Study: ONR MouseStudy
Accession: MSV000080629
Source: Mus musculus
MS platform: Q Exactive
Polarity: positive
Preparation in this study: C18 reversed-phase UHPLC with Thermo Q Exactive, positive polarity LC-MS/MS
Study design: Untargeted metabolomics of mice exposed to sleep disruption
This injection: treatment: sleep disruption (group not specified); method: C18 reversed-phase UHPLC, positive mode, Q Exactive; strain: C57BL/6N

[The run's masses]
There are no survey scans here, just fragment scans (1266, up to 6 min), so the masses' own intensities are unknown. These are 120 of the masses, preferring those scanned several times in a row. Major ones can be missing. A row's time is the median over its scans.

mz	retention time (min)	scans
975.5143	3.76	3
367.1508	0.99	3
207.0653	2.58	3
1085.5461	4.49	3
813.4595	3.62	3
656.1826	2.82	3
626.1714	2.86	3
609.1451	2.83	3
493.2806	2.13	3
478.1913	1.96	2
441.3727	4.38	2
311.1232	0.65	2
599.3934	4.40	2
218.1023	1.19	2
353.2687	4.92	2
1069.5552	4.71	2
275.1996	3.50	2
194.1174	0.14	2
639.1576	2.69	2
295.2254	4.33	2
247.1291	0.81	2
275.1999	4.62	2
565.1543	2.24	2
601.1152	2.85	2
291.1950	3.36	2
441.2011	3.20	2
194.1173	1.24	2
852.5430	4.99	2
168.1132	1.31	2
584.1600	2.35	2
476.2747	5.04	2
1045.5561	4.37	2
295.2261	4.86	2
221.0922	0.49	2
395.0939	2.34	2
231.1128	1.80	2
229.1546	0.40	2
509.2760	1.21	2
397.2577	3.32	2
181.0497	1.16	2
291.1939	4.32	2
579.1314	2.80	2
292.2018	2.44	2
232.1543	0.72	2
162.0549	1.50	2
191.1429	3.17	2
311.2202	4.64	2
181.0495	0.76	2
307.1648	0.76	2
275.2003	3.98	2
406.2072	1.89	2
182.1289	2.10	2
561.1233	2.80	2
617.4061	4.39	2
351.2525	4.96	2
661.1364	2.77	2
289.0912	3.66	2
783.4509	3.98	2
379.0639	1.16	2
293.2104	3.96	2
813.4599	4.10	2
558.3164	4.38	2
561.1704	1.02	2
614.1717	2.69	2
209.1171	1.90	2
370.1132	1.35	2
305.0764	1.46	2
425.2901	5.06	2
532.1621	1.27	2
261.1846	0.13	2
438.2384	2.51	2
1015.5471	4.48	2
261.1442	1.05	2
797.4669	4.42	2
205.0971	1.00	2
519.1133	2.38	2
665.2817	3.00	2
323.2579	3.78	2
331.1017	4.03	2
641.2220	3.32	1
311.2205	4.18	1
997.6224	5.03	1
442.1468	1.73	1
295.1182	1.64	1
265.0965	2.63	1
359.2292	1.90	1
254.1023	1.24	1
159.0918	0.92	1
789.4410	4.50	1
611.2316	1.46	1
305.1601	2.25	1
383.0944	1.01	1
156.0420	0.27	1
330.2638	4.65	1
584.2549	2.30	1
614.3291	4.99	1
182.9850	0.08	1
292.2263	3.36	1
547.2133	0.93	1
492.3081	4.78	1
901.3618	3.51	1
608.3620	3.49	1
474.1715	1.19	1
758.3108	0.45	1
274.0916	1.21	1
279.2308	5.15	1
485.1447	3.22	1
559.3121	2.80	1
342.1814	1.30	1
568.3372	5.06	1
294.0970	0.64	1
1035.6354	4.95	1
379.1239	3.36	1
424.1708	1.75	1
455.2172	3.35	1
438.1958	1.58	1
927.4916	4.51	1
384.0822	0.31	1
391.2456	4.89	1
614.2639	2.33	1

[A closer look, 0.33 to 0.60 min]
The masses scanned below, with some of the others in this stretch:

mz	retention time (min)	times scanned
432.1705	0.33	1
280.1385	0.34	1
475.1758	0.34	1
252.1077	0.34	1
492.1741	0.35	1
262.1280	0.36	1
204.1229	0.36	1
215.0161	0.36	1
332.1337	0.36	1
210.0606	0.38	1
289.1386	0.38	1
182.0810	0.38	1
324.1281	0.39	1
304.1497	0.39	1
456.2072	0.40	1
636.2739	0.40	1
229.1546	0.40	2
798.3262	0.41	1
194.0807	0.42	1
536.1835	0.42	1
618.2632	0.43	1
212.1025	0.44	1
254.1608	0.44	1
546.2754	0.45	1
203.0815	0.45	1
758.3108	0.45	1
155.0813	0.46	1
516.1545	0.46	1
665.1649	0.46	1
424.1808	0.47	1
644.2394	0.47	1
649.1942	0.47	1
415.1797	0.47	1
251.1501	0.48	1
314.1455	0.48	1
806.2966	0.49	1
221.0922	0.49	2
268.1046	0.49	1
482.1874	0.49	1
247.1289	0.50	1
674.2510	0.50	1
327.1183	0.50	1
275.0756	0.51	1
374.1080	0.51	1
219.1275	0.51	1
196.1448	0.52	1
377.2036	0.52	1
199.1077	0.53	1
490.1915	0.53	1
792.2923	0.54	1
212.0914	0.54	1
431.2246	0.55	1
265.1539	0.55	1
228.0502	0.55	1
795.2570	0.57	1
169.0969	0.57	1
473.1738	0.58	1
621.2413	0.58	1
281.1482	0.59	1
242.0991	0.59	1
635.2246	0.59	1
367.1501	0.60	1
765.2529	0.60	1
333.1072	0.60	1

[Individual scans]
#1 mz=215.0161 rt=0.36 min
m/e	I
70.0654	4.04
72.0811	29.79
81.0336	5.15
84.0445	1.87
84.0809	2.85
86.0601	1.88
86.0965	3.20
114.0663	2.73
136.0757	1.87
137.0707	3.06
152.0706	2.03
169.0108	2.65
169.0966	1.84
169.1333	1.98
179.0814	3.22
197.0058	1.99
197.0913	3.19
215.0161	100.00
Candidate ion formulas, none certain: C4H11N2O4S2+, score 0.15.

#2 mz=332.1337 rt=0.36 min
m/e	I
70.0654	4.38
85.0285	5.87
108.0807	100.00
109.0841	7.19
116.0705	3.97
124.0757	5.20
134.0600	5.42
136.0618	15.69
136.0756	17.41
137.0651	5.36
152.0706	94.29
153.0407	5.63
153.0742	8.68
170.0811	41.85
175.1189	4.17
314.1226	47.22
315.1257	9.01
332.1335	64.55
Tentatively Pyridoxine + O-Hex, Cc1ncc(COC2OC(CO)C(O)C(O)C2O)c(CO)c1O or a related isomer (C14H21NO8, [M+H]+). Estimated probability 0.66. Class: Pyridines and derivatives.
Annotated peaks:
  70.0654 C4H8N+
  85.0285 C4H5O2+
  108.0807 C7H10N+
  124.0757 C7H10NO+
  134.0600 C8H8NO+
  136.0756 C8H10NO+
  152.0706 C8H10NO2+
  170.0811 C8H12NO3+
  314.1226 C14H20NO7+ (loss of H2O)
  332.1335 C14H22NO8+ precursor
Ranked candidates for C14H21NO8 [M+H]+:
  Pyridoxine + O-Hex, Cc1ncc(COC2OC(CO)C(O)C(O)C2O)c(CO)c1O: 0.24
  Cc1ncc(COCC2OC(O)C(O)C(O)C2O)c(CO)c1O: 0.06
  Cc1ncc(COC2(CO)OC(CO)C(O)C2O)c(CO)c1O: 0.04
  none of these: 0.66

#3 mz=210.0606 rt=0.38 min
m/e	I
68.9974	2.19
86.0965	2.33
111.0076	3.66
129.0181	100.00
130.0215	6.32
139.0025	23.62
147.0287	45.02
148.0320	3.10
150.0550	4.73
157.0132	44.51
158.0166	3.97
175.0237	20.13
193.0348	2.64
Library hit: Citric acid; C6H8O7; [M+NH4]+; O=C(O)CC(O)(CC(=O)O)C(=O)O.
Annotated peaks:
  68.9974 C3HO2+
  111.0076 C5H3O3+
  129.0181 C5H5O4+
  147.0287 C5H7O5+ (loss of CH5NO2)
  157.0132 C6H5O5+ (loss of 2 H2O + NH3)
  175.0237 C6H7O6+ (loss of H2O + NH3)
  193.0348 C6H9O7+ (loss of NH3)

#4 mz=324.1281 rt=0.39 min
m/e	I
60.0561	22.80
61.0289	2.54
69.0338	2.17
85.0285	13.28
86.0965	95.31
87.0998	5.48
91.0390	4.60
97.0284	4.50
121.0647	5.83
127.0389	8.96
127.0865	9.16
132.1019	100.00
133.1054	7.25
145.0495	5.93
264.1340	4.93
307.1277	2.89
Best ion formula, uncertain: C12H22NO9+. Another ion of the same compound would help confirm this. Estimated probability 0.70.
Annotated peaks:
  85.0285 C4H5O2+
  86.0965 C5H12N+
  91.0390 C3H7O3+
  97.0284 C5H5O2+
  121.0647 C8H9O+
  127.0389 C6H7O3+
  132.1019 C6H14NO2+
  145.0495 C6H9O4+

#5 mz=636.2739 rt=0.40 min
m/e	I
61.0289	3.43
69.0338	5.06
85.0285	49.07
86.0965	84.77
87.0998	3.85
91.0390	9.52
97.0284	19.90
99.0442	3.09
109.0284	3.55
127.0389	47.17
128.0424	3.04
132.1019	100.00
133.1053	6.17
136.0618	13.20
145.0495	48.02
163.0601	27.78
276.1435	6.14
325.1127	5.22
Fragments with one fitting formula: 91.0390 C3H7O3+, 86.0965 C5H12N+, 85.0285 C4H5O2+, 69.0338 C4H5O+.

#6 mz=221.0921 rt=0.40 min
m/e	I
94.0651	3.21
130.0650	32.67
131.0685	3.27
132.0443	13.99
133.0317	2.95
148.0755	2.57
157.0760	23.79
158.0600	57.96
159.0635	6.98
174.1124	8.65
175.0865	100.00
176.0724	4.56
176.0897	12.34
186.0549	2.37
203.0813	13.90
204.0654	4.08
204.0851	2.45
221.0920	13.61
Tentatively Oxindolylalanine, NC(CC1C(=O)Nc2ccccc21)C(=O)O (C11H12N2O3, [M+H]+). Estimated probability 0.63.
Annotated peaks:
  130.0650 C9H8N+ (loss of C2H5NO3)
  132.0443 C8H6NO+ (loss of C3H7NO2)
  157.0760 C10H9N2+ (loss of CH2O2 + H2O)
  158.0600 C10H8NO+ (loss of CH5NO2)
  175.0865 C10H11N2O+ (loss of CH2O2)
  203.0813 C11H11N2O2+ (loss of H2O)
  204.0654 C11H10NO3+ (loss of NH3)
  221.0920 C11H13N2O3+ precursor
Ranked candidates for C11H12N2O3 [M+H]+:
  Oxindolylalanine, NC(CC1C(=O)Nc2ccccc21)C(=O)O: 0.63
  O=C(O)C1CC2c3ccccc3NOC2N1: 0.04
  2-(3-amino-2-oxo-3,4-dihydro-1H-quinolin-4-yl)acetic acid, NC1C(=O)Nc2ccccc2C1CC(=O)O: 0.04
  O=C(O)C1CC2(O)c3ccccc3NC2N1: 0.03
  none of these: 0.26

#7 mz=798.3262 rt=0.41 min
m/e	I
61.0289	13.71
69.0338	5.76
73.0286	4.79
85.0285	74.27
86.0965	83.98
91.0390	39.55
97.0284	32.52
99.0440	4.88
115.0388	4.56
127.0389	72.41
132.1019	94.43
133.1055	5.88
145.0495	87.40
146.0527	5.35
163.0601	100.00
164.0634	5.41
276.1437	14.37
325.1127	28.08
Best ion formula, uncertain: C30H56NO23+. Estimated probability 0.72.
Annotated peaks:
  61.0289 C2H5O2+
  69.0338 C4H5O+
  73.0286 C3H5O2+
  85.0285 C4H5O2+
  86.0965 C5H12N+
  91.0390 C3H7O3+
  97.0284 C5H5O2+
  99.0440 C5H7O2+
  115.0388 C5H7O3+
  127.0389 C6H7O3+
  132.1019 C6H14NO2+
  145.0495 C6H9O4+
  163.0601 C6H11O5+
  276.1437 C12H22NO6+
  325.1127 C12H21O10+

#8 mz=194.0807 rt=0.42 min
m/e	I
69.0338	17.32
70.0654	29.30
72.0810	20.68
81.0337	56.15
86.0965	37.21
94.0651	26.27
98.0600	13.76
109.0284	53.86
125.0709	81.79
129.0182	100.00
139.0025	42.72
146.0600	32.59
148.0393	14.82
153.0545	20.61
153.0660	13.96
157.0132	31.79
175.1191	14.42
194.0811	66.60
Best ion formula, uncertain: C10H12NO3+. A better scan would help confirm this.

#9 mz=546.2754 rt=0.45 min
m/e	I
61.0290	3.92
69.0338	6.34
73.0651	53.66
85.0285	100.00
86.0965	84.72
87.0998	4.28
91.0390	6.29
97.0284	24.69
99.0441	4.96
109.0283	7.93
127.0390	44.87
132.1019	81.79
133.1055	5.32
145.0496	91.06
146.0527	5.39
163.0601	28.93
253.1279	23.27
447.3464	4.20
Fragments with one fitting formula: 91.0390 C3H7O3+, 86.0965 C5H12N+, 85.0285 C4H5O2+, 73.0651 C4H9O+, 69.0338 C4H5O+.

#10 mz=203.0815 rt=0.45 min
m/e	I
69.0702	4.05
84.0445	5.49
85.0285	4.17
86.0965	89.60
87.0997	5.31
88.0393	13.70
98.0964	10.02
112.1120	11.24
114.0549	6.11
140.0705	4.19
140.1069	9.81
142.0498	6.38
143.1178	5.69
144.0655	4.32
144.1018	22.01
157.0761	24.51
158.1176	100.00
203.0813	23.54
Comes out with scan 6, and the two masses fit one molecule, C11H12N2O3, as [M+H]+ there and [M+H-H2O]+ here. The ion is then C11H11N2O2+.

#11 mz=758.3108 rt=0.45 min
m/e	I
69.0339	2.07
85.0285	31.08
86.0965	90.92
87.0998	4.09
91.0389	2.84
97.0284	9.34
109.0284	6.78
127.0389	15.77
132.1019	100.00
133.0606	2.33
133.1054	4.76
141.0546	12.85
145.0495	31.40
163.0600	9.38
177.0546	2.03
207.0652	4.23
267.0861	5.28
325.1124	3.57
Fragments with one fitting formula: 86.0965 C5H12N+, 85.0285 C4H5O2+.

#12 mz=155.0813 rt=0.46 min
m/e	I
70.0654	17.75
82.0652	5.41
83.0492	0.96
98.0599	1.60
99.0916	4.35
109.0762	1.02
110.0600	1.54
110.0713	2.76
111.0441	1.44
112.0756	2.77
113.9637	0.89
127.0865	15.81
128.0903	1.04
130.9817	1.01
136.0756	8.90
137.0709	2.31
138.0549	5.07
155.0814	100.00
[M+H]+ of C7H10N2O2; probably Cyclo-prolylglycine, O=C1NCC(=O)N2CCCC12 or a near isomer. Estimated probability 0.73.
Annotated peaks:
  70.0654 C4H8N+ (loss of C3H3NO2)
  82.0652 C5H8N+ (loss of C2H3NO2)
  83.0492 C5H7O+ (loss of C2H4N2O)
  98.0599 C5H8NO+ (loss of C2H3NO)
  99.0916 C5H11N2+ (loss of C2O2)
  109.0762 C6H9N2+ (loss of CH2O2)
  110.0600 C6H8NO+ (loss of CH3NO)
  111.0441 C6H7O2+ (loss of CH4N2)
  112.0756 C6H10NO+ (loss of HNCO)
  127.0865 C6H11N2O+ (loss of CO)
  137.0709 C7H9N2O+ (loss of H2O)
  138.0549 C7H8NO2+ (loss of NH3)
  155.0814 C7H11N2O2+ precursor
Ranked candidates for C7H10N2O2 [M+H]+:
  Cyclo-prolylglycine, O=C1NCC(=O)N2CCCC12: 0.46
  none of these: 0.54

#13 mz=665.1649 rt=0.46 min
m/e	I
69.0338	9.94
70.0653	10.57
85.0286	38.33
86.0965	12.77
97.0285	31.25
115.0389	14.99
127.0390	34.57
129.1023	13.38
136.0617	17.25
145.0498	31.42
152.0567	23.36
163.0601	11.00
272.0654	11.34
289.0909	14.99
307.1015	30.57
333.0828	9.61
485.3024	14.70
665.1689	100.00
Fragments with one fitting formula: 115.0389 C5H7O3+, 86.0965 C5H12N+, 85.0286 C4H5O2+, 70.0653 C4H8N+, 69.0338 C4H5O+.

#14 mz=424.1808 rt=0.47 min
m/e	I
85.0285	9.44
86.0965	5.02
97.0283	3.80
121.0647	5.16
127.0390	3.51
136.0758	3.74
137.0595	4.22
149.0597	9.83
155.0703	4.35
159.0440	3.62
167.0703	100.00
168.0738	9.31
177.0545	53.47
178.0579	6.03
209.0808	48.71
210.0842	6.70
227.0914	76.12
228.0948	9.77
C17H30NO11+; most likely C17H26O11 as [M+NH4]+. No structure assigned. Estimated probability 0.98.
Annotated peaks:
  85.0285 C4H5O2+
  121.0647 C8H9O+
  137.0595 C8H9O2+
  149.0597 C9H9O2+
  155.0703 C8H11O3+
  167.0703 C9H11O3+
  177.0545 C10H9O3+
  209.0808 C11H13O4+
  227.0914 C11H15O5+
Ranked candidates for C17H26O11 [M+NH4]+:
  COc1cc(C(O)C(O)CO)cc(OC)c1OC1OC(CO)C(O)C(O)C1O: 0.15
  COc1cc(C(O)C(CO)OC2OC(CO)C(O)C(O)C2O)cc(OC)c1O: 0.13
  COc1cc(C(OC2OC(CO)C(O)C(O)C2O)C(O)CO)cc(OC)c1O: 0.12
  COc1cc(C(O)C(O)COC2OC(CO)C(O)C(O)C2O)cc(OC)c1O: 0.03
  none of these: 0.57

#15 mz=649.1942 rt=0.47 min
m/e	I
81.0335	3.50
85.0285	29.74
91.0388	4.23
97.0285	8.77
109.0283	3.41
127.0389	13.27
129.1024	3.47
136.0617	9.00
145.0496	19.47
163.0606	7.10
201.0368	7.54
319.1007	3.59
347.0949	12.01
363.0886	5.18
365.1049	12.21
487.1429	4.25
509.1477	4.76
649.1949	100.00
Losses from the precursor: C6H10O5 to 487.1429. Fragments with one fitting formula: 91.0388 C3H7O3+, 85.0285 C4H5O2+.

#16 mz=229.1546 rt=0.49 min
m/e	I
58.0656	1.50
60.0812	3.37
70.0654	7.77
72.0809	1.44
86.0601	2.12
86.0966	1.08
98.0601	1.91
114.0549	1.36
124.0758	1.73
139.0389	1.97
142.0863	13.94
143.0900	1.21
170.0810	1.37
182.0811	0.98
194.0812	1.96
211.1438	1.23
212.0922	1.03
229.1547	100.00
Likely Tmap, CC(C(=O)N1CCCC1C(=O)[O-])[N+](C)(C)C (C11H21N2O3, [M]+). Estimated probability 0.77.
Annotated peaks:
  58.0656 C3H8N+
  60.0812 C3H10N+ protonated trimethylamine
  70.0654 C4H8N+ pyrrolinium (proline/pyrrolidine immonium)
  72.0809 C4H10N+
  86.0601 C4H8NO+
  86.0966 C5H12N+
  98.0601 C5H8NO+
  114.0549 C5H8NO2+
  124.0758 C7H10NO+
  142.0863 C7H12NO2+ (loss of C4H9NO)
  170.0810 C8H12NO3+ (loss of C3H9N)
  211.1438 C11H19N2O2+ (loss of H2O)
  229.1547 C11H21N2O3+ precursor
Ranked candidates for C11H20N2O3 [M]+:
  Tmap, CC(C(=O)N1CCCC1C(=O)[O-])[N+](C)(C)C: 0.77
  none of these: 0.23

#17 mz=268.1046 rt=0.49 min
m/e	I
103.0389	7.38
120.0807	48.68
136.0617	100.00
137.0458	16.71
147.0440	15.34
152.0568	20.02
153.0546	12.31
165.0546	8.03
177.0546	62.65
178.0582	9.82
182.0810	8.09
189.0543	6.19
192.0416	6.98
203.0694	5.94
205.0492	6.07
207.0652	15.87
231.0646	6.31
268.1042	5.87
Tentatively Adenosine, Nc1ncnc2c1ncn2C1OC(CO)C(O)C1O or a related isomer (C10H13N5O4, [M+H]+). Estimated probability 0.59.
Annotated peaks:
  103.0389 C4H7O3+
  120.0807 C8H10N+
  136.0617 C5H6N5+
  137.0458 C5H5N4O+
  152.0568 C5H6N5O+
  207.0652 C9H9N3O3+•
  268.1042 C10H14N5O4+ precursor
Ranked candidates for C10H13N5O4 [M+H]+:
  Adenosine, Nc1ncnc2c1ncn2C1OC(CO)C(O)C1O: 0.28
  none of these: 0.72

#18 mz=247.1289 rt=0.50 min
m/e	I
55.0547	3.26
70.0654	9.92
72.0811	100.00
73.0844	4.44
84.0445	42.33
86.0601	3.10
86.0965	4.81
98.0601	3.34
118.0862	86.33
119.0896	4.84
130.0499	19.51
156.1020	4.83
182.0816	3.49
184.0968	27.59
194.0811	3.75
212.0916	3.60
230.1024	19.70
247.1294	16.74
Tentatively gamma-glutamylvaline, CC(C)C(NC(=O)CCC(N)C(=O)O)C(=O)O (C10H18N2O5, [M+H]+). Estimated probability 0.69. Class: Carboxylic acids and derivatives.
Annotated peaks:
  70.0654 C4H8N+
  72.0811 C4H10N+
  84.0445 C4H6NO+
  86.0965 C5H12N+
  118.0862 C5H12NO2+
  130.0499 C5H8NO3+
  156.1020 C8H14NO2+ (loss of C2H5NO3)
  184.0968 C9H14NO3+ (loss of CH5NO2)
  230.1024 C10H16NO5+ (loss of NH3)
  247.1294 C10H19N2O5+ precursor
Ranked candidates for C10H18N2O5 [M+H]+:
  gamma-glutamylvaline, CC(C)C(NC(=O)CCC(N)C(=O)O)C(=O)O: 0.69
  2-amino-5-[[(1S)-1-carboxybutyl]amino]-5-oxopentanoic acid, CCCC(NC(=O)CCC(N)C(=O)O)C(=O)O: 0.04
  none of these: 0.27

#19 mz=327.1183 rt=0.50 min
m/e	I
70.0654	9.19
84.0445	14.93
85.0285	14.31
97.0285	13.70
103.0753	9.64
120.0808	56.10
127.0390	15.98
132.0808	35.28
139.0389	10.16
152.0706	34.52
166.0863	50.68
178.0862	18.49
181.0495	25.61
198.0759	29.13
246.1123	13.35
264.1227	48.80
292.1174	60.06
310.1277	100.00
Ion formula C14H19N2O7+; adduct and structure open. Estimated probability 0.98. Class: Carboxylic acids and derivatives. A better scan would help confirm this.
Annotated peaks:
  70.0654 C4H8N+
  84.0445 C4H6NO+
  85.0285 C4H5O2+
  97.0285 C5H5O2+
  103.0753 C5H11O2+
  120.0808 C8H10N+
  127.0390 C6H7O3+
  132.0808 C9H10N+
  139.0389 C7H7O3+
  152.0706 C8H10NO2+
  166.0863 C9H12NO2+
  178.0862 C10H12NO2+
  181.0495 C9H9O4+
  198.0759 C9H12NO4+

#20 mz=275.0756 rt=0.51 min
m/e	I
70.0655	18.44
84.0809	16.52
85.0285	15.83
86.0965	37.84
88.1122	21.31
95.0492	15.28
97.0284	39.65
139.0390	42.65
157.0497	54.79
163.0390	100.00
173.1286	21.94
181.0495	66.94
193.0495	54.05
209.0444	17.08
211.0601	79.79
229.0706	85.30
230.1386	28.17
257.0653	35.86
C10H12N4NaO4+; most likely C10H12N4O4 as [M+Na]+. No structure assigned. A better scan would help confirm this. Estimated probability 0.82.
Annotated peaks:
  70.0655 C4H8N+
  84.0809 C5H10N+
  85.0285 C4H5O2+
  95.0492 C6H7O+
  97.0284 C5H5O2+
  139.0390 C7H7O3+
  157.0497 C7H9O4+
  211.0601 C9H8N4NaO+ (loss of CH2O2 + H2O)
  229.0706 C9H10N4NaO2+ (loss of CH2O2)
  257.0653 C10H10N4NaO3+ (loss of H2O)
Ranked candidates for C10H12N4O4 [M+Na]+:
  Deoxyinosine, O=c1[nH]cnc2c1ncn2C1CC(O)C(CO)O1: 0.23
  none of these: 0.77

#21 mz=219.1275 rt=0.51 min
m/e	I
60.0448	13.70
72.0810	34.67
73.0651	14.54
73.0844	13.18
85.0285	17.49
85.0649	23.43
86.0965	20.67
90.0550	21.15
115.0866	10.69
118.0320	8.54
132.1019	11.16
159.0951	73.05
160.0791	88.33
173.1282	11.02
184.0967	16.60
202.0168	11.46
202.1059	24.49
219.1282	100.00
Best ion formula, uncertain: C8H19N4OS+. This spectrum alone may not be enough to confirm it. Estimated probability 0.75.
Annotated peaks:
  60.0448 C2H6NO+
  72.0810 C4H10N+
  73.0651 C4H9O+
  85.0649 C5H9O+
  86.0965 C5H12N+
  115.0866 C5H11N2O+
  118.0320 C4H8NOS+
  159.0951 C7H15N2S+ (loss of CH4N2O)
  160.0791 C7H14NOS+ (loss of CH5N3)
  219.1282 C8H19N4OS+ precursor

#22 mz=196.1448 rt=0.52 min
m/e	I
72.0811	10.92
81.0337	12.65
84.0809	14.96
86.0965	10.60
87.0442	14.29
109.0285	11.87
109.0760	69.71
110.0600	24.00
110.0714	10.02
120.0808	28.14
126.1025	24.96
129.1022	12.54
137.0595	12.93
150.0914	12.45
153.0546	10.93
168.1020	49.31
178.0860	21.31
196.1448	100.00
Best ion formula, uncertain: C10H18N3O+. Estimated probability 0.70.
Annotated peaks:
  72.0811 C4H10N+
  81.0337 C5H5O+
  84.0809 C5H10N+
  86.0965 C5H12N+
  109.0760 C6H9N2+ (loss of C4H9NO)
  110.0600 C6H8NO+ (loss of C4H10N2)
  110.0714 C5H8N3+ (loss of C5H10O)
  120.0808 C8H10N+ (loss of C2H8N2O)
  126.1025 C6H12N3+ (loss of C4H6O)
  129.1022 C6H13N2O+ (loss of C4H5N)
  150.0914 C9H12NO+ (loss of CH6N2)
  196.1448 C10H18N3O+ precursor

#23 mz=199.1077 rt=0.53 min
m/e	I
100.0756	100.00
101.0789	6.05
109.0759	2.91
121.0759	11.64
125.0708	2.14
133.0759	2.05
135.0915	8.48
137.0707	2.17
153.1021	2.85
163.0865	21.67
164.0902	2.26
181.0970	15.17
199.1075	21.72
C9H15N2O3+; most likely C9H14N2O3 as [M+H]+. No structure assigned. Estimated probability 0.89.
Annotated peaks:
  100.0756 C5H10NO+ (loss of C4H5NO2)
  121.0759 C7H9N2+ (loss of C2H6O3)
  135.0915 C8H11N2+ (loss of CH2O2 + H2O)
  163.0865 C9H11N2O+ (loss of 2 H2O)
  181.0970 C9H13N2O2+ (loss of H2O)
  199.1075 C9H15N2O3+ precursor
Ranked candidates for C9H14N2O3 [M+H]+:
  2-Methyl-3-(2',3',4'-trihydroxybutyl)pyrazine, Cc1nccnc1CC(O)C(O)CO: 0.10
  4-(6-methylpyrazin-2-yl)butane-1,2,3-triol, Cc1cncc(CC(O)C(O)CO)n1: 0.08
  none of these: 0.82

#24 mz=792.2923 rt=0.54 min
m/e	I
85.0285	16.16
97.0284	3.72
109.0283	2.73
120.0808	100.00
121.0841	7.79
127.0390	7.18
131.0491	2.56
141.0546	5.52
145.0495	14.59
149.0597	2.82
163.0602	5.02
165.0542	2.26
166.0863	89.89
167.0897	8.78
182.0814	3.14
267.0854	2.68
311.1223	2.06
Fragments with one fitting formula: 120.0808 C8H10N+, 85.0285 C4H5O2+.

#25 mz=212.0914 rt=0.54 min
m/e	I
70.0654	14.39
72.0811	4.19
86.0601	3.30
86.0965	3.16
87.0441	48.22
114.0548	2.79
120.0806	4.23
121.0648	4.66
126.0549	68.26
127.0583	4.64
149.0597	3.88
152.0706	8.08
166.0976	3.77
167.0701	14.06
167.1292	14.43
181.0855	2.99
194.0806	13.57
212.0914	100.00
C10H14NO4+; most likely C10H13NO4 as [M+H]+. No structure assigned. Estimated probability 0.83.
Annotated peaks:
  70.0654 C4H8N+
  72.0811 C4H10N+
  86.0601 C4H8NO+
  87.0441 C4H7O2+
  114.0548 C5H8NO2+ (loss of C5H6O2)
  120.0806 C8H10N+ (loss of C2H4O4)
  121.0648 C8H9O+ (loss of C2H5NO3)
  126.0549 C6H8NO2+ (loss of C4H6O2)
  149.0597 C9H9O2+ (loss of CH5NO2)
  152.0706 C8H10NO2+ (loss of C2H4O2)
  167.0701 C9H11O3+ (loss of CH3NO)
  194.0806 C10H12NO3+ (loss of H2O)
  212.0914 C10H14NO4+ precursor

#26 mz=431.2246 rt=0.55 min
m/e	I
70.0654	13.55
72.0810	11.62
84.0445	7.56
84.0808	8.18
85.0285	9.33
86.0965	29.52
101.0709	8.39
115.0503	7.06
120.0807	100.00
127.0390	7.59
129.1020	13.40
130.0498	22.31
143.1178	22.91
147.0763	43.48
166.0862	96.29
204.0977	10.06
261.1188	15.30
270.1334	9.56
C17H31N6O7+; most likely C17H30N6O7 as [M+H]+. No structure assigned. Estimated probability 0.89. Class: Polypeptides. A better scan would help confirm this.
Annotated peaks:
  70.0654 C4H8N+
  72.0810 C4H10N+
  84.0445 C4H6NO+
  84.0808 C5H10N+
  85.0285 C4H5O2+
  86.0965 C5H12N+
  101.0709 C4H9N2O+
  115.0503 C4H7N2O2+
  120.0807 C8H10N+
  127.0390 C6H7O3+
  129.1020 C6H13N2O+
  130.0498 C5H8NO3+
  143.1178 C7H15N2O+
  147.0763 C5H11N2O3+
  166.0862 C9H12NO2+
  204.0977 C7H14N3O4+
  261.1188 C9H17N4O5+
Ranked candidates for C17H30N6O7 [M+H]+:
  CC(C)CC(NC(=O)C(N)CC(N)=O)C(=O)NC(CCC(N)=O)C(=O)NCC(=O)O: 0.07
  CCC(C)C(NC(=O)C(N)CC(N)=O)C(=O)NC(CCC(N)=O)C(=O)NCC(=O)O (in silico): 0.04
  none of these: 0.89

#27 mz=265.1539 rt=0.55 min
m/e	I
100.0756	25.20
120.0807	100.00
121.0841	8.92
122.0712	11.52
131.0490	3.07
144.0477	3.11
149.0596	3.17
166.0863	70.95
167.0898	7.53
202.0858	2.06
Tentatively 2-(5-aminopentanoylamino)-3-phenylpropanoic acid, NCCCCC(=O)NC(Cc1ccccc1)C(=O)O or a related isomer (C14H20N2O3, [M+H]+). Estimated probability 0.52. Class: Carboxylic acids and derivatives.
Annotated peaks:
  100.0756 C5H10NO+
  120.0807 C8H10N+
  166.0863 C9H12NO2+ (loss of C5H9NO)
Ranked candidates for C14H20N2O3 [M+H]+:
  2-(5-aminopentanoylamino)-3-phenylpropanoic acid, NCCCCC(=O)NC(Cc1ccccc1)C(=O)O: 0.24
  2-(4-aminopentanoylamino)-3-phenylpropanoic acid, CC(N)CCC(=O)NC(Cc1ccccc1)C(=O)O: 0.11
  2-[(4-amino-2-methylbutanoyl)amino]-3-phenylpropanoic acid, CC(CCN)C(=O)NC(Cc1ccccc1)C(=O)O: 0.04
  none of these: 0.61

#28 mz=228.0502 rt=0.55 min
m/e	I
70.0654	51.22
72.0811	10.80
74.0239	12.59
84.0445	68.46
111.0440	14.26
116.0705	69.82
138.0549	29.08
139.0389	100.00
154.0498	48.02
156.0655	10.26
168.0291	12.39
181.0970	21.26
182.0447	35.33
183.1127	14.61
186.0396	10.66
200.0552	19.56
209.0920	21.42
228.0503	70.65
Best ion formula, uncertain: C9H10NO6+. Estimated probability 0.76.
Annotated peaks:
  74.0239 C2H4NO2+
  84.0445 C4H6NO+
  111.0440 C6H7O2+
  138.0549 C7H8NO2+ (loss of C2H2O4)
  139.0389 C7H7O3+ (loss of C2H3NO3)
  154.0498 C7H8NO3+ (loss of C2H2O3)
  156.0655 C7H10NO3+ (loss of C2O3)
  168.0291 C7H6NO4+ (loss of C2H4O2)
  182.0447 C8H8NO4+ (loss of CH2O2)
  186.0396 C7H8NO5+ (loss of C2H2O)
  200.0552 C8H10NO5+ (loss of CO)
  228.0503 C9H10NO6+ precursor

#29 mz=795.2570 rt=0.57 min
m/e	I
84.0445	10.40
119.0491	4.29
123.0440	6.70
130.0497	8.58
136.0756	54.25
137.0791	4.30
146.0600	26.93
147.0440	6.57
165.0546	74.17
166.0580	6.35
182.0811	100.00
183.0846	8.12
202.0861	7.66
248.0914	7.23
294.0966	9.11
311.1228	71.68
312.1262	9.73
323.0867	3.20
Fragments with one fitting formula: 130.0497 C5H8NO3+, 84.0445 C4H6NO+.

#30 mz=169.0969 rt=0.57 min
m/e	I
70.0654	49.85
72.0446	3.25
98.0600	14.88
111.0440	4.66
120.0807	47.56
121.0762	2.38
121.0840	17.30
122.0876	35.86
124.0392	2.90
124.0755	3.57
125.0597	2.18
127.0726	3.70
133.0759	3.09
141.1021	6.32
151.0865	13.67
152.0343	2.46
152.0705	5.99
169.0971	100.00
C8H13N2O2+; most likely C8H12N2O2 as [M+H]+. No structure assigned.

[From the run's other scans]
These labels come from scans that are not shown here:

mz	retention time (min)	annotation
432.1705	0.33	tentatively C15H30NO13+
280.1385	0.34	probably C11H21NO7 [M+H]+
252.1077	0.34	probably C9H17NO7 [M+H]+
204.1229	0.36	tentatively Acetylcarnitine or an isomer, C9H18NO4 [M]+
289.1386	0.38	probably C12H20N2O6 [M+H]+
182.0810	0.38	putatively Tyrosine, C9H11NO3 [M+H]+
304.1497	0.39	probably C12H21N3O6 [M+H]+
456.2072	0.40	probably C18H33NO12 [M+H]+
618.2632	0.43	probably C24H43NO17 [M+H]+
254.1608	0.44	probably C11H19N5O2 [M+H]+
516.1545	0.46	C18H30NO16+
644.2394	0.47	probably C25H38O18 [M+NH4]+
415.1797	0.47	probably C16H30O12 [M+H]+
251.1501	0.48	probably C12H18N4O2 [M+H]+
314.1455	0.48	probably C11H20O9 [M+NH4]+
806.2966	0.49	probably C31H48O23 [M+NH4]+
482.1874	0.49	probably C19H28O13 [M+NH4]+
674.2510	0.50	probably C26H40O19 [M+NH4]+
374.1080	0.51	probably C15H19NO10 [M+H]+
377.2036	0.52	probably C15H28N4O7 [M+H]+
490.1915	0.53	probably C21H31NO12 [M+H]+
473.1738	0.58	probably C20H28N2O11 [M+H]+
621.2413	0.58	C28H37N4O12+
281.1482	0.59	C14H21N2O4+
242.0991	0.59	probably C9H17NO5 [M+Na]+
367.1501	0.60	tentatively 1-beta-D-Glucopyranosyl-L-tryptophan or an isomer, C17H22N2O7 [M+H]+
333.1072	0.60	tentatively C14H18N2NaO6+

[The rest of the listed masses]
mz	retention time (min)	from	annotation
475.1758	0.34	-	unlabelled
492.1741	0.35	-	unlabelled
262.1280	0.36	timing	probably [M+H-H2O]+ of the molecule that gives 280.1385 (C11H21NO7)
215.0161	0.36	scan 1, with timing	probably [M+Na]+ of the molecule that gives 210.0606 (putatively Citric acid)
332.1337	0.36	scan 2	tentatively Pyridoxine + O-Hex or an isomer, C14H21NO8 [M+H]+
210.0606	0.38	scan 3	putatively Citric acid, C6H8O7 [M+NH4]+
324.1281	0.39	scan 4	tentatively C12H22NO9+
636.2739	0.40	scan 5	unlabelled
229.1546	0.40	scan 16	likely Tmap, C11H21N2O3 [M]+
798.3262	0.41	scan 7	tentatively C30H56NO23+
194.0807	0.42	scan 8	tentatively C10H12NO3+
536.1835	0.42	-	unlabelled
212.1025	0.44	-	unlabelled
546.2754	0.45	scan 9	unlabelled
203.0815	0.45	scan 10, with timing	probably [M+H-H2O]+ of the molecule that gives 221.0922 (tentatively Oxindolylalanine)
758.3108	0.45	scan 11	unlabelled
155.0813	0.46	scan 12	likely Cyclo-prolylglycine or an isomer, C7H10N2O2 [M+H]+
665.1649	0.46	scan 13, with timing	probably [M+K]+ of the molecule that gives 644.2394 (C25H38O18)
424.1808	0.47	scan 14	probably C17H26O11 [M+NH4]+
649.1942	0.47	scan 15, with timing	probably [M+Na]+ of the molecule that gives 644.2394 (C25H38O18)
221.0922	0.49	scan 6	tentatively Oxindolylalanine, C11H12N2O3 [M+H]+
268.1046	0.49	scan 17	tentatively Adenosine or an isomer, C10H13N5O4 [M+H]+
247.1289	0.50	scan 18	tentatively gamma-glutamylvaline, C10H18N2O5 [M+H]+
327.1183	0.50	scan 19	probably C14H19N2O7+
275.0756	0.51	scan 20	probably C10H12N4O4 [M+Na]+
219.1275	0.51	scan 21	tentatively C8H19N4OS+
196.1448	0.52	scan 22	tentatively C10H18N3O+
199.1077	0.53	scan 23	probably C9H14N2O3 [M+H]+
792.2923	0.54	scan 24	unlabelled
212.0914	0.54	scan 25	probably C10H13NO4 [M+H]+
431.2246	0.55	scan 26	probably C17H30N6O7 [M+H]+
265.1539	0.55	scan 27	tentatively 2-(5-aminopentanoylamino)-3-phenylpropanoic acid or an isomer, C14H20N2O3 [M+H]+
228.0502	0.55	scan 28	tentatively C9H10NO6+
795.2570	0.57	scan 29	unlabelled
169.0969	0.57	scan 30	probably C8H12N2O2 [M+H]+
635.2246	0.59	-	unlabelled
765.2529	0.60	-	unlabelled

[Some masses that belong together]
- At 0.34 min, 2 masses probably come from one molecule, C11H21NO7: 280.1385 [M+H]+ and 262.1280 [M+H-H2O]+.
- At 0.38 min, 2 masses probably come from one molecule, putatively Citric acid (C6H8O7): 210.0606 [M+NH4]+ and 215.0161 [M+Na]+.
- At 0.47 min, 3 masses probably come from one molecule, C25H38O18: 644.2394 [M+NH4]+, 649.1942 [M+Na]+ and 665.1649 [M+K]+.
- At 0.49 min, 2 masses probably come from one molecule, tentatively Oxindolylalanine (C11H12N2O3): 221.0922 [M+H]+ and 203.0815 [M+H-H2O]+.